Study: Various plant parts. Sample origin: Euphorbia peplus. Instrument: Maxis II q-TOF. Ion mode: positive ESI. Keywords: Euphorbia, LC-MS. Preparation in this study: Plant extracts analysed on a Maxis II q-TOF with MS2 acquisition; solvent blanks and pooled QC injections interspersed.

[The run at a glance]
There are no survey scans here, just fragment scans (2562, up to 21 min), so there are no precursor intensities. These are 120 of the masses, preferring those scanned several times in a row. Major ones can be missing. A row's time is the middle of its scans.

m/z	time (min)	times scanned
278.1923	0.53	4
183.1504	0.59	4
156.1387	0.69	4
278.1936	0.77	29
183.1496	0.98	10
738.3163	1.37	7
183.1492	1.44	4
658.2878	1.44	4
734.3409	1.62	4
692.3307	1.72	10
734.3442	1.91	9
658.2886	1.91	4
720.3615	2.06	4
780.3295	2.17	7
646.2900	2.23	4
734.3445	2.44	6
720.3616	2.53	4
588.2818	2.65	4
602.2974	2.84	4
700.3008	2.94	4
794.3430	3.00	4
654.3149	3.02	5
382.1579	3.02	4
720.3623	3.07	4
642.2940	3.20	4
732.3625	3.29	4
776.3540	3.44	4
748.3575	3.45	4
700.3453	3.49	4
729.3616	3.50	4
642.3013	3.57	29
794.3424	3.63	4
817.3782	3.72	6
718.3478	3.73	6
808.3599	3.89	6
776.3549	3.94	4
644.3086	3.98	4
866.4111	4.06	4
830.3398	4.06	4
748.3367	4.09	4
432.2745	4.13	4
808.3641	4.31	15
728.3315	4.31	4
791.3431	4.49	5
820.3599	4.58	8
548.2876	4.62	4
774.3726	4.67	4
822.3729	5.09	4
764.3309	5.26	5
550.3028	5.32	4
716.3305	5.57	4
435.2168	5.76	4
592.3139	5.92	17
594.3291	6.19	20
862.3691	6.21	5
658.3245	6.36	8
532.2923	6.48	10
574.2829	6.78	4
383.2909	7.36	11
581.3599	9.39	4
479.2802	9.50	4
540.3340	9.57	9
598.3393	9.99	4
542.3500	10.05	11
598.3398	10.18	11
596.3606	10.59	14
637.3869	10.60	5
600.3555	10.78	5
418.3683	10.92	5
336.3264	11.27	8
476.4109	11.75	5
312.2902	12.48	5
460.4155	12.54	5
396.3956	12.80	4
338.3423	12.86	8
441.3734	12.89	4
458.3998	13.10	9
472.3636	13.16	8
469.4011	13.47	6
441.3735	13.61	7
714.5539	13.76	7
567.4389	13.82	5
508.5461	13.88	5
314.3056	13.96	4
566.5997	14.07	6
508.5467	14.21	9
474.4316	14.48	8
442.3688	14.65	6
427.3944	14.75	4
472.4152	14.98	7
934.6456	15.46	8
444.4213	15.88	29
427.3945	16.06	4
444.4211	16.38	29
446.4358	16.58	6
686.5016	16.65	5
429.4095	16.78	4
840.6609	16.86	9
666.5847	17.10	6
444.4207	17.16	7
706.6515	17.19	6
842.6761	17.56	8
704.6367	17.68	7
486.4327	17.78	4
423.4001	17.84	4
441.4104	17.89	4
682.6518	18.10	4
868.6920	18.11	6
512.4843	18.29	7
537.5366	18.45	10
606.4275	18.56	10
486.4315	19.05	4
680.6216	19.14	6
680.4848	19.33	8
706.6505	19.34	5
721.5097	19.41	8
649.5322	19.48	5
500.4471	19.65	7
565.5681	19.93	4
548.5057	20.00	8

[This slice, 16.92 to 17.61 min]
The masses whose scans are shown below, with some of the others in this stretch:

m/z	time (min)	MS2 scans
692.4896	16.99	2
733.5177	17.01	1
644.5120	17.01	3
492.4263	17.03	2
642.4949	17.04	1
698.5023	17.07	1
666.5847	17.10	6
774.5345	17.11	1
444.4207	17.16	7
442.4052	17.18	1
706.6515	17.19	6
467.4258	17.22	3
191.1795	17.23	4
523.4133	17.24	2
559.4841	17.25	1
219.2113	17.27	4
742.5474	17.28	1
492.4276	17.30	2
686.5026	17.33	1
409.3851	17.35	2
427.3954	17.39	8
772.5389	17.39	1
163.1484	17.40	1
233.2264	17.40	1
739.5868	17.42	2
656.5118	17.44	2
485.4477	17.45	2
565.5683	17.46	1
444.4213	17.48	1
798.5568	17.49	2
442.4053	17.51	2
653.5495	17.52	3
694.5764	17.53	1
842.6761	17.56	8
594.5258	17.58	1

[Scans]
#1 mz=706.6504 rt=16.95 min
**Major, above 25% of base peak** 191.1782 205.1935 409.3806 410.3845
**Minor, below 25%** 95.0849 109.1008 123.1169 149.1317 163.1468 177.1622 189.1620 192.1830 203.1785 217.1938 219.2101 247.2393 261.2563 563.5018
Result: C48H84NO2+; most likely C48H80O2 as [M+NH4]+. No structure assigned.
Peaks:
- m/z 95.0849 C7H11+
- m/z 109.1008 C8H13+
- m/z 123.1169 C9H15+
- m/z 149.1317 C11H17+
- m/z 163.1468 C12H19+
- m/z 177.1622 C13H21+
- m/z 189.1620 C14H21+
- m/z 191.1782 C14H23+
- m/z 203.1785 C15H23+
- m/z 205.1935 C15H25+
- m/z 217.1938 C16H25+
- m/z 219.2101 C16H27+
- m/z 247.2393 C18H31+
- m/z 261.2563 C19H33+
- m/z 409.3806 C30H49+
Candidates for C48H80O2 [M+NH4]+, with the chance of each:
- CCCCCC=CCC=CCCCCCCCC(=O)OC1CCC2(C)C3=C(CCC2C1(C)C)C1(C)CCC(C(C)CCC=C(C)C)C1(C)CC3: 36%
- C=C(C)C1CCC2(C)CCC3(C)C(CCC4C5(C)CCC(OC(=O)CC=CCCCCCCCC=CCCCCC)C(C)(C)C5CCC43C)C12: 10%
- none of these: 54%

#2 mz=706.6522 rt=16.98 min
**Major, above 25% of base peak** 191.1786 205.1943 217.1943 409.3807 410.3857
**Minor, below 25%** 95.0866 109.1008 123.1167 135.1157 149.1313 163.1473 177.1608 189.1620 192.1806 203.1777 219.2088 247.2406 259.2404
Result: C48H84NO2+; most likely C48H80O2 as [M+NH4]+. No structure assigned. Class: Prenol lipids.
Peaks:
- m/z 95.0866 C7H11+
- m/z 109.1008 C8H13+
- m/z 123.1167 C9H15+
- m/z 135.1157 C10H15+
- m/z 149.1313 C11H17+
- m/z 163.1473 C12H19+
- m/z 189.1620 C14H21+
- m/z 191.1786 C14H23+
- m/z 203.1777 C15H23+
- m/z 205.1943 C15H25+
- m/z 217.1943 C16H25+
- m/z 219.2088 C16H27+
- m/z 247.2406 C18H31+
- m/z 259.2404 C19H31+
- m/z 409.3807 C30H49+
Candidates for C48H80O2 [M+NH4]+, with the chance of each:
- CCCCCC=CCC=CCCCCCCCC(=O)OC1CCC2(C)C3=C(CCC2C1(C)C)C1(C)CCC(C(C)CCC=C(C)C)C1(C)CC3: 36%
- C=C(C)C1CCC2(C)CCC3(C)C(CCC4C5(C)CCC(OC(=O)CC=CCCCCCCCC=CCCCCC)C(C)(C)C5CCC43C)C12: 10%
- none of these: 54%

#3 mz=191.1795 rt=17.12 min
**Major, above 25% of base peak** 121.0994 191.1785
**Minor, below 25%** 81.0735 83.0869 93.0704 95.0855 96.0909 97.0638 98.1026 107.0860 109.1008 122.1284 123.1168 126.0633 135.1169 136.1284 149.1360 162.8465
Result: The ion is C14H23+.
Peaks:
- m/z 83.0869 C6H11+ loss of C8H12
- m/z 93.0704 C7H9+ loss of C7H14
- m/z 95.0855 C7H11+ loss of C7H12
- m/z 107.0860 C8H11+ loss of C6H12
- m/z 109.1008 C8H13+ loss of C6H10
- m/z 121.0994 C9H13+ loss of C5H10
- m/z 123.1168 C9H15+ loss of C5H8
- m/z 135.1169 C10H15+ loss of C4H8
- m/z 191.1785 C14H23+ (precursor)

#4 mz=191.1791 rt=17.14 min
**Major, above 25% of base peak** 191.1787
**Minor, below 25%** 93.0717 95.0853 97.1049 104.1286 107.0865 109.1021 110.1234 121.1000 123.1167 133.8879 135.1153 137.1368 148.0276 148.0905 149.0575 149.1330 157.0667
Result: The ion is C14H23+.
Peaks:
- m/z 95.0853 C7H11+ loss of C7H12
- m/z 107.0865 C8H11+ loss of C6H12
- m/z 109.1021 C8H13+ loss of C6H10
- m/z 121.1000 C9H13+ loss of C5H10
- m/z 123.1167 C9H15+ loss of C5H8
- m/z 135.1153 C10H15+ loss of C4H8
- m/z 149.1330 C11H17+ loss of C3H6
- m/z 191.1787 C14H23+ (precursor)

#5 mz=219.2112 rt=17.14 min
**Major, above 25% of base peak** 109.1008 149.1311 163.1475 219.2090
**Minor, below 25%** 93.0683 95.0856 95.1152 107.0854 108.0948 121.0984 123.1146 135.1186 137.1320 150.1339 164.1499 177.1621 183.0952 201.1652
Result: The ion is C16H27+.
Peaks:
- m/z 93.0683 C7H9+ loss of C9H18
- m/z 95.0856 C7H11+ loss of C9H16
- m/z 107.0854 C8H11+ loss of C8H16
- m/z 109.1008 C8H13+ loss of C8H14
- m/z 123.1146 C9H15+ loss of C7H12
- m/z 137.1320 C10H17+ loss of C6H10
- m/z 149.1311 C11H17+ loss of C5H10
- m/z 163.1475 C12H19+ loss of C4H8
- m/z 177.1621 C13H21+ loss of C3H6
- m/z 219.2090 C16H27+ (precursor)

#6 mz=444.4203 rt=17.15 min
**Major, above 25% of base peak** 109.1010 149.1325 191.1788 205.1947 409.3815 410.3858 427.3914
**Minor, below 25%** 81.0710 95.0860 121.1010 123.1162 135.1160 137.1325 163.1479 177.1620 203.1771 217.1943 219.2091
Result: C30H54NO+; most likely C30H50O as [M+NH4]+. No structure assigned.
Peaks:
- m/z 81.0710 C6H9+
- m/z 95.0860 C7H11+
- m/z 109.1010 C8H13+
- m/z 121.1010 C9H13+
- m/z 123.1162 C9H15+
- m/z 135.1160 C10H15+
- m/z 137.1325 C10H17+
- m/z 149.1325 C11H17+
- m/z 163.1479 C12H19+
- m/z 177.1620 C13H21+
- m/z 191.1788 C14H23+
- m/z 203.1771 C15H23+
- m/z 205.1947 C15H25+
- m/z 217.1943 C16H25+
- m/z 219.2091 C16H27+
- m/z 409.3815 C30H49+ loss of H2O + NH3
- m/z 427.3914 C30H51O+ loss of NH3
Candidates for C30H50O [M+NH4]+, with the chance of each:
- beta-amyrin, CC1(C)CCC2(C)CCC3(C)C(=CCC4C5(C)CCC(O)C(C)(C)C5CCC43C)C2C1: 22%
- CC(C)C1=C2CCC3(C)C(CCC4C5(C)CCC(O)C(C)(C)C5CCC43C)C2(C)CC1: 4%
- none of these: 74%

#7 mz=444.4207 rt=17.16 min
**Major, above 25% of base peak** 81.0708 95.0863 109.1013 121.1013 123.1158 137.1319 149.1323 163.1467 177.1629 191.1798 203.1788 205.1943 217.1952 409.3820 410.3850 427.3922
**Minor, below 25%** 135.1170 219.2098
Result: The ion is C30H54NO+.
Peaks:
- m/z 81.0708 C6H9+
- m/z 95.0863 C7H11+
- m/z 109.1013 C8H13+
- m/z 121.1013 C9H13+
- m/z 123.1158 C9H15+
- m/z 135.1170 C10H15+
- m/z 137.1319 C10H17+
- m/z 149.1323 C11H17+
- m/z 163.1467 C12H19+
- m/z 177.1629 C13H21+
- m/z 191.1798 C14H23+
- m/z 203.1788 C15H23+
- m/z 205.1943 C15H25+
- m/z 217.1952 C16H25+
- m/z 219.2098 C16H27+
- m/z 409.3820 C30H49+ loss of H2O + NH3
- m/z 427.3922 C30H51O+ loss of NH3

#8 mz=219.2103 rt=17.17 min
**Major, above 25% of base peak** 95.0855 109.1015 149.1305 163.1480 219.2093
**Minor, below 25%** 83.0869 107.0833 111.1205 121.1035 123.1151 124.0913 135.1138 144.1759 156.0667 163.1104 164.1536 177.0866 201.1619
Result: The ion is C16H27+.
Peaks:
- m/z 83.0869 C6H11+ loss of C10H16
- m/z 95.0855 C7H11+ loss of C9H16
- m/z 109.1015 C8H13+ loss of C8H14
- m/z 123.1151 C9H15+ loss of C7H12
- m/z 149.1305 C11H17+ loss of C5H10
- m/z 163.1480 C12H19+ loss of C4H8
- m/z 219.2093 C16H27+ (precursor)

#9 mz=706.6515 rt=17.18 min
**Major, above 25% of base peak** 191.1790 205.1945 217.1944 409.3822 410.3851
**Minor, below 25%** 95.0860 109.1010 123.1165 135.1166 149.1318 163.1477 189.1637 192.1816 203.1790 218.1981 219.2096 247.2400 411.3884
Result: C48H84NO2+; most likely C48H80O2 as [M+NH4]+. No structure assigned.
Peaks:
- m/z 95.0860 C7H11+
- m/z 109.1010 C8H13+
- m/z 123.1165 C9H15+
- m/z 135.1166 C10H15+
- m/z 149.1318 C11H17+
- m/z 163.1477 C12H19+
- m/z 189.1637 C14H21+
- m/z 191.1790 C14H23+
- m/z 203.1790 C15H23+
- m/z 205.1945 C15H25+
- m/z 217.1944 C16H25+
- m/z 219.2096 C16H27+
- m/z 247.2400 C18H31+
- m/z 409.3822 C30H49+
Candidates for C48H80O2 [M+NH4]+, with the chance of each:
- CCCCCC=CCC=CCCCCCCCC(=O)OC1CCC2(C)C3=C(CCC2C1(C)C)C1(C)CCC(C(C)CCC=C(C)C)C1(C)CC3: 36%
- C=C(C)C1CCC2(C)CCC3(C)C(CCC4C5(C)CCC(OC(=O)CC=CCCCCCCCC=CCCCCC)C(C)(C)C5CCC43C)C12: 10%
- none of these: 54%

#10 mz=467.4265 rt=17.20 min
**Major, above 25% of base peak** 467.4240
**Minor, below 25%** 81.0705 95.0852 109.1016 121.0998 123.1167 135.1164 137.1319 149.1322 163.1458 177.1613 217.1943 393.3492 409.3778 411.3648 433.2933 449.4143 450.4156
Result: C33H55O+; most likely C33H54O as [M+H]+. No structure assigned.
Peaks:
- m/z 81.0705 C6H9+
- m/z 95.0852 C7H11+
- m/z 109.1016 C8H13+
- m/z 121.0998 C9H13+
- m/z 123.1167 C9H15+
- m/z 135.1164 C10H15+
- m/z 137.1319 C10H17+
- m/z 149.1322 C11H17+
- m/z 163.1458 C12H19+
- m/z 177.1613 C13H21+
- m/z 217.1943 C16H25+
- m/z 393.3492 C29H45+ loss of C4H10O
- m/z 409.3778 C30H49+ loss of C3H6O
- m/z 411.3648 C29H47O+ loss of C4H8
- m/z 449.4143 C33H53+ loss of H2O
- m/z 467.4240 C33H55O+ (precursor)

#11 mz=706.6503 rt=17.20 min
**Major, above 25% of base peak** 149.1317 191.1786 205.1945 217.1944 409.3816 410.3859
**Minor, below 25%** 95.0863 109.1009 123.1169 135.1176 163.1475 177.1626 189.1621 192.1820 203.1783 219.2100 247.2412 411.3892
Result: C48H84NO2+; most likely C48H80O2 as [M+NH4]+. No structure assigned. Class: Prenol lipids.
Peaks:
- m/z 95.0863 C7H11+
- m/z 109.1009 C8H13+
- m/z 123.1169 C9H15+
- m/z 135.1176 C10H15+
- m/z 149.1317 C11H17+
- m/z 163.1475 C12H19+
- m/z 177.1626 C13H21+
- m/z 189.1621 C14H21+
- m/z 191.1786 C14H23+
- m/z 203.1783 C15H23+
- m/z 205.1945 C15H25+
- m/z 217.1944 C16H25+
- m/z 219.2100 C16H27+
- m/z 247.2412 C18H31+
- m/z 409.3816 C30H49+
Candidates for C48H80O2 [M+NH4]+, with the chance of each:
- CCCCCC=CCC=CCCCCCCCC(=O)OC1CCC2(C)C3=C(CCC2C1(C)C)C1(C)CCC(C(C)CCC=C(C)C)C1(C)CC3: 36%
- C=C(C)C1CCC2(C)CCC3(C)C(CCC4C5(C)CCC(OC(=O)CC=CCCCCCCCC=CCCCCC)C(C)(C)C5CCC43C)C12: 10%
- none of these: 54%

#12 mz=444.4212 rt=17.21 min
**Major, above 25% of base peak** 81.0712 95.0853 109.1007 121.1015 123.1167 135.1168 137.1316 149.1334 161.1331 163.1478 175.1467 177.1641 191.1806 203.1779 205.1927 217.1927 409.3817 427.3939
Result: C30H54NO+; most likely C30H50O as [M+NH4]+. No structure assigned.
Peaks:
- m/z 81.0712 C6H9+
- m/z 95.0853 C7H11+
- m/z 109.1007 C8H13+
- m/z 121.1015 C9H13+
- m/z 123.1167 C9H15+
- m/z 135.1168 C10H15+
- m/z 137.1316 C10H17+
- m/z 149.1334 C11H17+
- m/z 161.1331 C12H17+
- m/z 163.1478 C12H19+
- m/z 175.1467 C13H19+
- m/z 177.1641 C13H21+
- m/z 191.1806 C14H23+
- m/z 203.1779 C15H23+
- m/z 205.1927 C15H25+
- m/z 217.1927 C16H25+
- m/z 409.3817 C30H49+ loss of H2O + NH3
- m/z 427.3939 C30H51O+ loss of NH3
Candidates, with the chance of each:
- 2,3-Oxidosqualene, CC(C)=CCCC(C)=CCCC(C)=CCCC=C(C)CCC=C(C)CCC1OC1(C)C as [M+NH4]+: 18%
- C=CC(C)(O)CCC=C(C)CCC=C(C)CCC=C(C)CCC=C(C)CCC=C(C)C as [M+NH4]+: 4%
- 12-hydroxysqualene, CC(C)=CCCC(C)=CCCC(C)=CCC(O)C=C(C)CCC=C(C)CCC=C(C)C as [M+NH4]+: 3%
- CC(C)=CCCC(C)(O)C1CCC2(C)C1CCC1C3(C)CCC(N)C(C)(C)C3CCC12C as [M+H]+: 3%
- none of these: 72%

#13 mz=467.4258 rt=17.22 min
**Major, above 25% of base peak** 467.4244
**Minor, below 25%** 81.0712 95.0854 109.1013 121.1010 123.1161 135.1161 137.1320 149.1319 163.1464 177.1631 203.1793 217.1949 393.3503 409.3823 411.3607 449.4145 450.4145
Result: C33H55O+; most likely C33H54O as [M+H]+. No structure assigned.
Peaks:
- m/z 81.0712 C6H9+
- m/z 95.0854 C7H11+
- m/z 109.1013 C8H13+
- m/z 121.1010 C9H13+
- m/z 123.1161 C9H15+
- m/z 135.1161 C10H15+
- m/z 137.1320 C10H17+
- m/z 149.1319 C11H17+
- m/z 163.1464 C12H19+
- m/z 177.1631 C13H21+
- m/z 203.1793 C15H23+
- m/z 217.1949 C16H25+
- m/z 393.3503 C29H45+ loss of C4H10O
- m/z 409.3823 C30H49+ loss of C3H6O
- m/z 411.3607 C29H47O+ loss of C4H8
- m/z 449.4145 C33H53+ loss of H2O
- m/z 467.4244 C33H55O+ (precursor)

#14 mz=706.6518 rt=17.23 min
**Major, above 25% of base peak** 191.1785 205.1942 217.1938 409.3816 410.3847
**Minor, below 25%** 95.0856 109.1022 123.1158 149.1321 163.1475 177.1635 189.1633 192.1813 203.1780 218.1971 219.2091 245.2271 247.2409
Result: C48H84NO2+; most likely C48H80O2 as [M+NH4]+. No structure assigned. Class: Prenol lipids.
Peaks:
- m/z 95.0856 C7H11+
- m/z 109.1022 C8H13+
- m/z 123.1158 C9H15+
- m/z 149.1321 C11H17+
- m/z 163.1475 C12H19+
- m/z 177.1635 C13H21+
- m/z 189.1633 C14H21+
- m/z 191.1785 C14H23+
- m/z 203.1780 C15H23+
- m/z 205.1942 C15H25+
- m/z 217.1938 C16H25+
- m/z 219.2091 C16H27+
- m/z 245.2271 C18H29+
- m/z 247.2409 C18H31+
- m/z 409.3816 C30H49+
Candidates for C48H80O2 [M+NH4]+, with the chance of each:
- CCCCCC=CCC=CCCCCCCCC(=O)OC1CCC2(C)C3=C(CCC2C1(C)C)C1(C)CCC(C(C)CCC=C(C)C)C1(C)CC3: 11%
- C=C(C)C1CCC2(C)CCC3(C)C(CCC4C5(C)CCC(OC(=O)CC=CCCCCCCCC=CCCCCC)C(C)(C)C5CCC43C)C12: 11%
- none of these: 78%

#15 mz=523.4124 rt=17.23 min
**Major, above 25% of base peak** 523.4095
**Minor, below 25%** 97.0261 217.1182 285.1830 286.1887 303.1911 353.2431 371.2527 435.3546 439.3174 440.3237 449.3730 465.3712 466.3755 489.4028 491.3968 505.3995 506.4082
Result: Neutral losses: H2O to 505.3995. Candidate ion formulas, none certain: C30H55N2O5+, score 0.69; C33H56NaO3+, score 0.10. Top candidate: [M+H]+ of C30H54N2O5. If C30H55N2O5+: fragment formulas: 505.3995 C30H53N2O4+, 465.3712 C27H49N2O4+, 449.3730 C27H49N2O3+, 439.3174 C24H43N2O5+, 435.3546 C26H47N2O3+, 371.2527 C19H35N2O5+, 353.2431 C19H33N2O4+, 303.1911 C14H27N2O5+, 217.1182 C9H17N2O4+. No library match.

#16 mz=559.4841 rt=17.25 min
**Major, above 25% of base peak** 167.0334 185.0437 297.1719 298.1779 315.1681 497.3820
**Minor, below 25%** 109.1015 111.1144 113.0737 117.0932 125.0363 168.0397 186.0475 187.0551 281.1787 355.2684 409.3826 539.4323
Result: By mass alone: 109.1015 C8H13+. No confident formula. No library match.

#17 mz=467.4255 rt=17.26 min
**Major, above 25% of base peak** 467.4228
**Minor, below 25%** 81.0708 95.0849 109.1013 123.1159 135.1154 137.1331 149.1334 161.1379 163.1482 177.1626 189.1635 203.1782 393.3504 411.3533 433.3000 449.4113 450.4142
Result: C33H55O+; most likely C33H54O as [M+H]+. No structure assigned.
Peaks:
- m/z 81.0708 C6H9+
- m/z 95.0849 C7H11+
- m/z 109.1013 C8H13+
- m/z 123.1159 C9H15+
- m/z 135.1154 C10H15+
- m/z 137.1331 C10H17+
- m/z 149.1334 C11H17+
- m/z 163.1482 C12H19+
- m/z 177.1626 C13H21+
- m/z 189.1635 C14H21+
- m/z 203.1782 C15H23+
- m/z 393.3504 C29H45+ loss of C4H10O
- m/z 449.4113 C33H53+ loss of H2O
- m/z 467.4228 C33H55O+ (precursor)

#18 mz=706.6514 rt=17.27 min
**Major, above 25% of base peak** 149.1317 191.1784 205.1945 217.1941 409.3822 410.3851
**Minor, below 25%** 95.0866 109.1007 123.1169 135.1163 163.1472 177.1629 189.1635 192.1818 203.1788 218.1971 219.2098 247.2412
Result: C48H84NO2+; most likely C48H80O2 as [M+NH4]+. No structure assigned. Class: Prenol lipids.
Peaks:
- m/z 95.0866 C7H11+
- m/z 109.1007 C8H13+
- m/z 123.1169 C9H15+
- m/z 135.1163 C10H15+
- m/z 149.1317 C11H17+
- m/z 163.1472 C12H19+
- m/z 177.1629 C13H21+
- m/z 189.1635 C14H21+
- m/z 191.1784 C14H23+
- m/z 203.1788 C15H23+
- m/z 205.1945 C15H25+
- m/z 217.1941 C16H25+
- m/z 219.2098 C16H27+
- m/z 247.2412 C18H31+
- m/z 409.3822 C30H49+
Candidates for C48H80O2 [M+NH4]+, with the chance of each:
- CCCCCC=CCC=CCCCCCCCC(=O)OC1CCC2(C)C3=C(CCC2C1(C)C)C1(C)CCC(C(C)CCC=C(C)C)C1(C)CC3: 36%
- C=C(C)C1CCC2(C)CCC3(C)C(CCC4C5(C)CCC(OC(=O)CC=CCCCCCCCC=CCCCCC)C(C)(C)C5CCC43C)C12: 10%
- none of these: 54%

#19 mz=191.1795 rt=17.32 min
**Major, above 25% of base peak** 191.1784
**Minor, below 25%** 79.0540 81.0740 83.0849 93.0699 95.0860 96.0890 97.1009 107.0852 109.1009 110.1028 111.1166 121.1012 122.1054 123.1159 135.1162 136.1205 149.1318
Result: The ion is C14H23+.
Peaks:
- m/z 83.0849 C6H11+ loss of C8H12
- m/z 93.0699 C7H9+ loss of C7H14
- m/z 95.0860 C7H11+ loss of C7H12
- m/z 97.1009 C7H13+ loss of C7H10
- m/z 107.0852 C8H11+ loss of C6H12
- m/z 109.1009 C8H13+ loss of C6H10
- m/z 111.1166 C8H15+ loss of C6H8
- m/z 121.1012 C9H13+ loss of C5H10
- m/z 123.1159 C9H15+ loss of C5H8
- m/z 135.1162 C10H15+ loss of C4H8
- m/z 149.1318 C11H17+ loss of C3H6
- m/z 191.1784 C14H23+ (precursor)

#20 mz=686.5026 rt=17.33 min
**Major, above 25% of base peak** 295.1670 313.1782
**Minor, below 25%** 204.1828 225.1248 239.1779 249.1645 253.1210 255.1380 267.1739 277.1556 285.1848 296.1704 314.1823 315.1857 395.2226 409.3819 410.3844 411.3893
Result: C41H68NO7+; most likely C41H64O7 as [M+NH4]+. No structure assigned.
Peaks:
- m/z 267.1739 C19H23O+
- m/z 277.1556 C20H21O+
- m/z 295.1670 C20H23O2+
- m/z 313.1782 C20H25O3+

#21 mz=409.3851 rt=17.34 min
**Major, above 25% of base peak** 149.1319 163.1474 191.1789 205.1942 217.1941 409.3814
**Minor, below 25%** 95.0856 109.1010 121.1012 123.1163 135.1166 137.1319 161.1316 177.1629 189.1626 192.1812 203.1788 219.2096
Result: The ion is C30H49+.
Peaks:
- m/z 95.0856 C7H11+
- m/z 109.1010 C8H13+
- m/z 121.1012 C9H13+
- m/z 123.1163 C9H15+
- m/z 135.1166 C10H15+
- m/z 137.1319 C10H17+
- m/z 149.1319 C11H17+
- m/z 161.1316 C12H17+
- m/z 163.1474 C12H19+
- m/z 177.1629 C13H21+
- m/z 189.1626 C14H21+
- m/z 191.1789 C14H23+
- m/z 203.1788 C15H23+
- m/z 205.1942 C15H25+
- m/z 217.1941 C16H25+ loss of C14H24
- m/z 219.2096 C16H27+ loss of C14H22
- m/z 409.3814 C30H49+ (precursor)

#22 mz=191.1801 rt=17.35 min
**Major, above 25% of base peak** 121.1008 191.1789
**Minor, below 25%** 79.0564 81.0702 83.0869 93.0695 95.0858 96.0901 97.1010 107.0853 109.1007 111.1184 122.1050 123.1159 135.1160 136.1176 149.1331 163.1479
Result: The ion is C14H23+.
Peaks:
- m/z 81.0702 C6H9+ loss of C8H14
- m/z 83.0869 C6H11+ loss of C8H12
- m/z 93.0695 C7H9+ loss of C7H14
- m/z 95.0858 C7H11+ loss of C7H12
- m/z 97.1010 C7H13+ loss of C7H10
- m/z 107.0853 C8H11+ loss of C6H12
- m/z 109.1007 C8H13+ loss of C6H10
- m/z 121.1008 C9H13+ loss of C5H10
- m/z 123.1159 C9H15+ loss of C5H8
- m/z 135.1160 C10H15+ loss of C4H8
- m/z 149.1331 C11H17+ loss of C3H6
- m/z 163.1479 C12H19+ loss of C2H4
- m/z 191.1789 C14H23+ (precursor)

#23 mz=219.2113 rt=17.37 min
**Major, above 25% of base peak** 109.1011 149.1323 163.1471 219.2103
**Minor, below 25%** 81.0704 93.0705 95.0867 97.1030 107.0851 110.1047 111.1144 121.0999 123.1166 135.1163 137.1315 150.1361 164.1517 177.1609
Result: The ion is C16H27+.
Peaks:
- m/z 81.0704 C6H9+ loss of C10H18
- m/z 93.0705 C7H9+ loss of C9H18
- m/z 95.0867 C7H11+ loss of C9H16
- m/z 107.0851 C8H11+ loss of C8H16
- m/z 109.1011 C8H13+ loss of C8H14
- m/z 121.0999 C9H13+ loss of C7H14
- m/z 123.1166 C9H15+ loss of C7H12
- m/z 135.1163 C10H15+ loss of C6H12
- m/z 137.1315 C10H17+ loss of C6H10
- m/z 149.1323 C11H17+ loss of C5H10
- m/z 163.1471 C12H19+ loss of C4H8
- m/z 219.2103 C16H27+ (precursor)

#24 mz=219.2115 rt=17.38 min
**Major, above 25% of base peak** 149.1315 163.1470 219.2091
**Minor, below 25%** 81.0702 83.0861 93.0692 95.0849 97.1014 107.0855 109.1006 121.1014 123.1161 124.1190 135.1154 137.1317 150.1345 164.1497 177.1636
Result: The ion is C16H27+.
Peaks:
- m/z 81.0702 C6H9+ loss of C10H18
- m/z 83.0861 C6H11+ loss of C10H16
- m/z 93.0692 C7H9+ loss of C9H18
- m/z 95.0849 C7H11+ loss of C9H16
- m/z 97.1014 C7H13+ loss of C9H14
- m/z 107.0855 C8H11+ loss of C8H16
- m/z 109.1006 C8H13+ loss of C8H14
- m/z 121.1014 C9H13+ loss of C7H14
- m/z 123.1161 C9H15+ loss of C7H12
- m/z 135.1154 C10H15+ loss of C6H12
- m/z 137.1317 C10H17+ loss of C6H10
- m/z 149.1315 C11H17+ loss of C5H10
- m/z 163.1470 C12H19+ loss of C4H8
- m/z 177.1636 C13H21+ loss of C3H6
- m/z 219.2091 C16H27+ (precursor)

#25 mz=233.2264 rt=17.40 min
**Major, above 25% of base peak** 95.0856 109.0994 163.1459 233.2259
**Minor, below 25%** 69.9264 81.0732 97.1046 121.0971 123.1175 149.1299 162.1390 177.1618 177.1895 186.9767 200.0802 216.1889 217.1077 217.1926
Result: The ion is C17H29+.
Peaks:
- m/z 95.0856 C7H11+ loss of C10H18
- m/z 109.0994 C8H13+ loss of C9H16
- m/z 123.1175 C9H15+ loss of C8H14
- m/z 163.1459 C12H19+ loss of C5H10
- m/z 177.1618 C13H21+ loss of C4H8
- m/z 217.1926 C16H25+ loss of CH4
- m/z 233.2259 C17H29+ (precursor)

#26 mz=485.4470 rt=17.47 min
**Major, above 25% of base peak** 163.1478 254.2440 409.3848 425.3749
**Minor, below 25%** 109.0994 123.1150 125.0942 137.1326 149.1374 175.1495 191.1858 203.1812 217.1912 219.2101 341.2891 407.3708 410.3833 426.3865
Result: The ion is C32H57N2O+. Another ion of the same compound would help confirm this.
Peaks:
- m/z 109.0994 C8H13+
- m/z 123.1150 C9H15+
- m/z 125.0942 C8H13O+
- m/z 137.1326 C10H17+
- m/z 163.1478 C12H19+
- m/z 175.1495 C13H19+
- m/z 203.1812 C15H23+
- m/z 219.2101 C16H27+
- m/z 407.3708 C30H47+
- m/z 409.3848 C30H49+ loss of C2H8N2O
- m/z 425.3749 C30H49O+ loss of C2H8N2

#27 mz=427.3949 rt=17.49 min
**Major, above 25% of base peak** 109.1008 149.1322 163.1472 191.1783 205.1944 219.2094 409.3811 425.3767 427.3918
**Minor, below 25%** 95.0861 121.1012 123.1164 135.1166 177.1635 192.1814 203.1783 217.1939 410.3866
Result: The ion is C30H51O+. Class: Prenol lipids.
Peaks:
- m/z 95.0861 C7H11+
- m/z 109.1008 C8H13+
- m/z 121.1012 C9H13+
- m/z 123.1164 C9H15+
- m/z 135.1166 C10H15+
- m/z 149.1322 C11H17+
- m/z 163.1472 C12H19+
- m/z 177.1635 C13H21+
- m/z 191.1783 C14H23+
- m/z 203.1783 C15H23+
- m/z 205.1944 C15H25+
- m/z 217.1939 C16H25+
- m/z 219.2094 C16H27+
- m/z 409.3811 C30H49+ loss of H2O
- m/z 427.3918 C30H51O+ (precursor)

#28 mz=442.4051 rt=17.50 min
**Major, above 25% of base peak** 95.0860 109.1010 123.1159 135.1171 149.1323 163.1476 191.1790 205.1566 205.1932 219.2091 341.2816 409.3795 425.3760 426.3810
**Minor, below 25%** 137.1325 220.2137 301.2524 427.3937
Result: C30H52NO+; most likely C30H48O as [M+NH4]+. No structure assigned.
Peaks:
- m/z 95.0860 C7H11+
- m/z 109.1010 C8H13+
- m/z 123.1159 C9H15+
- m/z 135.1171 C10H15+
- m/z 137.1325 C10H17+
- m/z 149.1323 C11H17+
- m/z 163.1476 C12H19+
- m/z 191.1790 C14H23+
- m/z 205.1566 C14H21O+
- m/z 205.1932 C15H25+
- m/z 219.2091 C16H27+
- m/z 301.2524 C21H33O+ loss of C9H19N
- m/z 341.2816 C24H37O+ loss of C6H15N
- m/z 425.3760 C30H49O+ loss of NH3

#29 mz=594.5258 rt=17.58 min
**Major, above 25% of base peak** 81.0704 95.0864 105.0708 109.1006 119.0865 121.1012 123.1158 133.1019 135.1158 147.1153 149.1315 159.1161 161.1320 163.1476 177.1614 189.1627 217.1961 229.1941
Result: C40H68NO2+; most likely C40H64O2 as [M+NH4]+. No structure assigned.
Peaks:
- m/z 81.0704 C6H9+
- m/z 95.0864 C7H11+
- m/z 105.0708 C8H9+
- m/z 109.1006 C8H13+
- m/z 119.0865 C9H11+
- m/z 121.1012 C9H13+
- m/z 123.1158 C9H15+
- m/z 133.1019 C10H13+
- m/z 135.1158 C10H15+
- m/z 147.1153 C11H15+
- m/z 149.1315 C11H17+
- m/z 159.1161 C12H15+
- m/z 161.1320 C12H17+
- m/z 163.1476 C12H19+
- m/z 177.1614 C13H21+
- m/z 189.1627 C14H21+
- m/z 217.1961 C16H25+
- m/z 229.1941 C17H25+

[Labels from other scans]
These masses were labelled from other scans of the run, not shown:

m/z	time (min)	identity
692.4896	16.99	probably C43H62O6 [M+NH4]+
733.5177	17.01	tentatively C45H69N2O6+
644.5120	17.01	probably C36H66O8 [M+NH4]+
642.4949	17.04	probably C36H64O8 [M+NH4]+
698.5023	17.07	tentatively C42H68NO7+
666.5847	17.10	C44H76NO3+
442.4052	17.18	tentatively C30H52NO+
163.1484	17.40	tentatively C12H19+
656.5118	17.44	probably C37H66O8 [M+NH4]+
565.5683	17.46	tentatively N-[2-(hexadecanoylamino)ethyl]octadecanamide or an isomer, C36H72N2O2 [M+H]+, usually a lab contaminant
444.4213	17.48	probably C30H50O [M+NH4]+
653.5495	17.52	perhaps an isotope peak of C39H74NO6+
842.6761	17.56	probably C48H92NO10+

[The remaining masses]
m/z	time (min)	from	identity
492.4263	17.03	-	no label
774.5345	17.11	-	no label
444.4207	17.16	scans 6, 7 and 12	probably C30H50O [M+NH4]+
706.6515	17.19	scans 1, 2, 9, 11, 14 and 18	probably C48H80O2 [M+NH4]+
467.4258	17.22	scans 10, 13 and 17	probably C33H54O [M+H]+
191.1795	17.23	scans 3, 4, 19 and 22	C14H23+
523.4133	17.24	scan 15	no label
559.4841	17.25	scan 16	no label
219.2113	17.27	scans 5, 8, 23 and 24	C16H27+
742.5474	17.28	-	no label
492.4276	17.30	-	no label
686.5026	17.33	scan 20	probably C41H64O7 [M+NH4]+
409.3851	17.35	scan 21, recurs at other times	C30H49+ (perhaps background, or a peak's tail)
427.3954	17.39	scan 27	C30H51O+
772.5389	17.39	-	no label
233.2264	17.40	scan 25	C17H29+
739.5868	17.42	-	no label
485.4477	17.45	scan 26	probably C32H57N2O+
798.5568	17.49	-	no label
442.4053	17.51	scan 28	probably C30H48O [M+NH4]+
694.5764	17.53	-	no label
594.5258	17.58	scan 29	probably C40H64O2 [M+NH4]+